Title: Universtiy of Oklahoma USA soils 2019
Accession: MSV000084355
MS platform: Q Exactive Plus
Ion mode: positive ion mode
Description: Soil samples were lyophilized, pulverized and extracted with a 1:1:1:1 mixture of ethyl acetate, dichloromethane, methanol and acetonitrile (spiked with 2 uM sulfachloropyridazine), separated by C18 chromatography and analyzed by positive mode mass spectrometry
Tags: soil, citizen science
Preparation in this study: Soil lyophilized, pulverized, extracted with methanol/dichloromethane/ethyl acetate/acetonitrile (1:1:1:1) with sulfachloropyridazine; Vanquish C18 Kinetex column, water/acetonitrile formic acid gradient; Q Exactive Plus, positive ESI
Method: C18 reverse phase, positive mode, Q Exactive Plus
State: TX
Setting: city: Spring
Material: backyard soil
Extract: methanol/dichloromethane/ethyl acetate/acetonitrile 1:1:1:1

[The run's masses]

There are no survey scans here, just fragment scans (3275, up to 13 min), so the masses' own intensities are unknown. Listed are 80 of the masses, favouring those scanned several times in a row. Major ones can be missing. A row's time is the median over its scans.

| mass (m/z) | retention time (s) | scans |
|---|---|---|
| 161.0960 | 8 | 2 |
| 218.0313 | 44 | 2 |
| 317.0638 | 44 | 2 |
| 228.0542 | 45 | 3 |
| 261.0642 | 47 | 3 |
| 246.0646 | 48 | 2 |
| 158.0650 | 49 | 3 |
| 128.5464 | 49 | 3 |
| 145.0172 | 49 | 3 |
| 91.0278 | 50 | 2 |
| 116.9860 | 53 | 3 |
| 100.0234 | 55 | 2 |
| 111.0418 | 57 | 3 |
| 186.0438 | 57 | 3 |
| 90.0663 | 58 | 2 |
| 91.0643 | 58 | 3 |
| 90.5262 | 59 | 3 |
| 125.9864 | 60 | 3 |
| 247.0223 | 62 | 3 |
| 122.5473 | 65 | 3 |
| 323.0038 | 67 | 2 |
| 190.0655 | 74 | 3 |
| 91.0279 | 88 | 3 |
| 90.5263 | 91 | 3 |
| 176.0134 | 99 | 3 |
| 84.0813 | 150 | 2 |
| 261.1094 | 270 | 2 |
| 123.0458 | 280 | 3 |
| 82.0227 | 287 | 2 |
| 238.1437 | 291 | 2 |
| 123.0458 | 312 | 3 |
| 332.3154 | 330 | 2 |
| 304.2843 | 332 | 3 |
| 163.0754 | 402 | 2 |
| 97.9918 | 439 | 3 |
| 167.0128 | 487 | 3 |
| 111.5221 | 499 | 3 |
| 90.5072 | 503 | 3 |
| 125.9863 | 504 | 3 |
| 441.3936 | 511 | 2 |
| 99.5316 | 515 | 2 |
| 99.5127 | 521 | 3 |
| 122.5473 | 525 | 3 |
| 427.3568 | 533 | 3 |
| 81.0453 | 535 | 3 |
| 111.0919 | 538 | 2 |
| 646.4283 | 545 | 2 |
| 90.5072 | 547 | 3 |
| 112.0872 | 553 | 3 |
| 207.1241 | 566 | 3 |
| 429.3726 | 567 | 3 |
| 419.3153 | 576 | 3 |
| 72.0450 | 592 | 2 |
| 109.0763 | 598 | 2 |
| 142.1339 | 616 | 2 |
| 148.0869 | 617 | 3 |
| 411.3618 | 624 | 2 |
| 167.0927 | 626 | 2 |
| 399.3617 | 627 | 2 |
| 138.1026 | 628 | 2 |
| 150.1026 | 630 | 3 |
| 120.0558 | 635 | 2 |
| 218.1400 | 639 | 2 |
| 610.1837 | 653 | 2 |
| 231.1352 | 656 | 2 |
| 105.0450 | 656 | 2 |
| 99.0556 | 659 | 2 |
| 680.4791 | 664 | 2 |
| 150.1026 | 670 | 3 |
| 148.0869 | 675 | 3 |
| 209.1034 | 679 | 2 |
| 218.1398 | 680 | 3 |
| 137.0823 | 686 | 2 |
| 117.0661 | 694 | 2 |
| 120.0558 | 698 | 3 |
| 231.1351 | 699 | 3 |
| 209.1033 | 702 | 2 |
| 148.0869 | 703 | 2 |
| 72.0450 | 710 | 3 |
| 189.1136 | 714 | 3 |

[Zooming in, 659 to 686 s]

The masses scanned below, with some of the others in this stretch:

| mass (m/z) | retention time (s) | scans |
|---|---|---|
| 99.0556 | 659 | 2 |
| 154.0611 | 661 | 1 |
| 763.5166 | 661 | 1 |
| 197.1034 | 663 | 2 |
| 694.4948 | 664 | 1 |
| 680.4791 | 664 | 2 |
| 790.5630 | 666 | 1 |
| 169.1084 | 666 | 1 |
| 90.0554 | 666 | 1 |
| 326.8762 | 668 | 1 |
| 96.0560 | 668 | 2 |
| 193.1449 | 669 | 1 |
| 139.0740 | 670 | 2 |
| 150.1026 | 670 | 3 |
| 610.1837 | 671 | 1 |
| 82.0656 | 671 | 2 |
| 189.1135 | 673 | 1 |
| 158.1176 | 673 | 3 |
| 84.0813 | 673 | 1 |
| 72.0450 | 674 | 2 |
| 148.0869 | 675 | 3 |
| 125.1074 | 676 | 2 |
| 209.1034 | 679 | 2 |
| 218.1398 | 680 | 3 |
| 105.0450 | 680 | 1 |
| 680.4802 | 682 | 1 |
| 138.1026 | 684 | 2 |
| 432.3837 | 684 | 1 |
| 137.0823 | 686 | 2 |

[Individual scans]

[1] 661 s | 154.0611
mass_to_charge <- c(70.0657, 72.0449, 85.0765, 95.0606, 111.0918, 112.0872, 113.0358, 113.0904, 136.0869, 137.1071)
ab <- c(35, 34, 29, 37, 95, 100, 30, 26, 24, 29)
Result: Tentative composition C6H8N3O2+. Much of the strong signal is not assigned to this ion.

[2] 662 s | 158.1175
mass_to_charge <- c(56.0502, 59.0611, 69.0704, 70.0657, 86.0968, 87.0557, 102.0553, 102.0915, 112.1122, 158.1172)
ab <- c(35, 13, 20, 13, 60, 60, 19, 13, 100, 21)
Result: C8H16NO2+; most likely C8H15NO2 as [M+H]+. No structure assigned. (p = 0.86).
Structure candidates for C8H15NO2 [M+H]+, most likely first:
- 2-(ethenylamino)-4-methylpentanoic acid, C=CNC(CC(C)C)C(=O)O: 13%
- 2-methyl-4-(2-methylpropyl)-1,3-oxazolidin-5-one, CC(C)CC1NC(C)OC1=O: 4%
- not listed: 83%
Annotated peaks:
- 158.1172 = C8H16NO2+ (precursor)
- 112.1122 = C7H14N+ (CH2O2 lost)
- 102.0915 = C5H12NO+ (C3H4O lost)
- 102.0553 = C4H8NO2+ (C4H8 lost)
- 86.0968 = C5H12N+ (C3H4O2 lost)
- 70.0657 = C4H8N+ (C4H8O2 lost)
- 69.0704 = C5H9+ (C3H7NO2 lost)
- 56.0502 = C3H6N+ (C5H10O2 lost)

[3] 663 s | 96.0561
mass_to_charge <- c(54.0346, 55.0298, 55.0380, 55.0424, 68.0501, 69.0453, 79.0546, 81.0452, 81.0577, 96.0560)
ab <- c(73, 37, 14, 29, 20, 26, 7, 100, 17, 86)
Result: Tentative composition C4H6N3+. (p = 0.70).
Structure candidates for C4H5N3 [M+H]+, most likely first:
- 2-aminopyrimidine, Nc1ncccn1: 14%
- not listed: 86%
Annotated peaks:
- 96.0560 = C4H6N3+ (precursor)
- 69.0453 = C3H5N2+ (HCN lost)
- 55.0298 = C2H3N2+ (C2H3N lost)
- 54.0346 = C3H4N+ (CH2N2 lost)

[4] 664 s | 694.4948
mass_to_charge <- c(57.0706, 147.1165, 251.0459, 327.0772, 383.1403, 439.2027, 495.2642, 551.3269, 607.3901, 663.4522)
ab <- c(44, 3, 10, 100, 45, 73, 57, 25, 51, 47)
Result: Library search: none. No confident formula. Losses from the precursor: CH5N to 663.4522. By mass alone: 57.0706 C4H9+.

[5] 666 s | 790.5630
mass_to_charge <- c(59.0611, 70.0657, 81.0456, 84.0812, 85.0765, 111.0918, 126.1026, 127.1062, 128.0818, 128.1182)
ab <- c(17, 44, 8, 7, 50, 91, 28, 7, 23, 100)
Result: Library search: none. No confident formula. By mass alone: 128.1182 C6H14N3+, 128.0818 C5H10N3O+, 126.1026 C6H12N3+, 111.0918 C6H11N2+, 85.0765 C4H9N2+, 84.0812 C5H10N+, 81.0456 C4H5N2+, 70.0657 C4H8N+, 59.0611 C2H7N2+.

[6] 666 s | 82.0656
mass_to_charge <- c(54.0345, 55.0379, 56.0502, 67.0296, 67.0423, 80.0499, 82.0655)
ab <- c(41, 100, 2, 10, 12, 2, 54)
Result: C5H8N+; most likely C5H7N as [M+H]+. No structure assigned.

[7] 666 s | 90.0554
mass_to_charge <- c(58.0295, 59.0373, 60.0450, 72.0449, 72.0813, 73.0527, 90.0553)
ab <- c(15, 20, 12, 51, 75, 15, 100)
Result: Tentative composition C3H8NO2+. (p = 0.80).
Structure candidates for C3H7NO2 [M+H]+, most likely first:
- Lactamide, CC(O)C(N)=O: 12%
- not listed: 88%
Annotated peaks:
- 90.0553 = C3H8NO2+ (precursor)
- 72.0449 = C3H6NO+ (H2O lost)
- 60.0450 = C2H6NO+ (CH2O lost)
- 58.0295 = C2H4NO+ (CH4O lost)

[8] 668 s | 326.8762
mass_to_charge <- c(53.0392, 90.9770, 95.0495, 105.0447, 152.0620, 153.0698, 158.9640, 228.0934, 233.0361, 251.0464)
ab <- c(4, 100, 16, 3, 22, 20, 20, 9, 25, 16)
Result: Reads as salt cluster ion (C2H4O4Cl2F3Na3K+). (p = 0.90)

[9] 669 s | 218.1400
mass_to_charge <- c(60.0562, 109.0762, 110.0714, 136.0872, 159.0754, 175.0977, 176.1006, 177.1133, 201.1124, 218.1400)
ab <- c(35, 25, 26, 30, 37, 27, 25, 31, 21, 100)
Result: Composition C11H16N5+; not identified further. A better scan would help confirm this. (p = 0.93).
Annotated peaks:
- 218.1400 = C11H16N5+ (precursor)
- 175.0977 = C9H11N4+ (C2H5N lost)
- 136.0872 = C7H10N3+ (C4H6N2 lost)
- 110.0714 = C5H8N3+ (C6H8N2 lost)
- 109.0762 = C6H9N2+ (C5H7N3 lost)

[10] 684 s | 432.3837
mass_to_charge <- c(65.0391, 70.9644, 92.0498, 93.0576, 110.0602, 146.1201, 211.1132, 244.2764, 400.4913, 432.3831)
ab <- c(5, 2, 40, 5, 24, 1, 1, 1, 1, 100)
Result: Tentatively the lipid FA 22:0 ester of 3-pyridinemethanol (C28H49NO2, [M+H]+). (p = 0.50).
Annotated peaks:
- 432.3831 = C28H50NO2+ (precursor)
- 110.0602 = C6H8NO+
- 93.0576 = C6H7N+•
- 92.0498 = C6H6N+
- 65.0391 = C5H5+

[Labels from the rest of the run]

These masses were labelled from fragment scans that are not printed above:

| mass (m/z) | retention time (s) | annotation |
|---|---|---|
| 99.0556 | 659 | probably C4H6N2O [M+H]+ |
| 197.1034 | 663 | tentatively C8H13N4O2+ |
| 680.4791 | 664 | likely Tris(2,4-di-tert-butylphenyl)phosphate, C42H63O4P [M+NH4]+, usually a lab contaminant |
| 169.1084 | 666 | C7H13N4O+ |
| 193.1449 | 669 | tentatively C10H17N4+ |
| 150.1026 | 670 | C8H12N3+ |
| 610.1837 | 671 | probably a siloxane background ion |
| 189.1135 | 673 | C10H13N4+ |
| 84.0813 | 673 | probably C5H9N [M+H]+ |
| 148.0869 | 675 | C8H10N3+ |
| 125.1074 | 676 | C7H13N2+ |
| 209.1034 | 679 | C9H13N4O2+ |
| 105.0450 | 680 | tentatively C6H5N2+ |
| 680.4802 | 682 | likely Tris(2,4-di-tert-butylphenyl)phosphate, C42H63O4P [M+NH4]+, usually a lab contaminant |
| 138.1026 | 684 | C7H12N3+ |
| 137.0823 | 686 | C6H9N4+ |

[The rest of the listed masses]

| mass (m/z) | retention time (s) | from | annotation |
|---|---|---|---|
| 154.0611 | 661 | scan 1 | tentatively C6H8N3O2+ (the spectrum may be mixed) |
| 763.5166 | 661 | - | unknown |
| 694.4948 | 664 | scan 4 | unknown |
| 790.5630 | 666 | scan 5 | unknown |
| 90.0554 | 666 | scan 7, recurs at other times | tentatively C3H8NO2+ (perhaps background, or a peak's tail) |
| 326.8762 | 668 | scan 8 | probably a salt cluster ion |
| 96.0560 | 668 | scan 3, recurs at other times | tentatively C4H6N3+ (perhaps background, or a peak's tail) |
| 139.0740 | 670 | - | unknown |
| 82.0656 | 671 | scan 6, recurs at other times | probably C5H7N [M+H]+ (perhaps background, or a peak's tail) |
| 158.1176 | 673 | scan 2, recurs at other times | probably C8H15NO2 [M+H]+ (perhaps background, or a peak's tail) |
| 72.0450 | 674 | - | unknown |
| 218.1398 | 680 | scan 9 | probably C11H16N5+ |
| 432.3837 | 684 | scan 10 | tentatively FA 22:0 ester of 3-pyridinemethanol, C28H49NO2 [M+H]+ |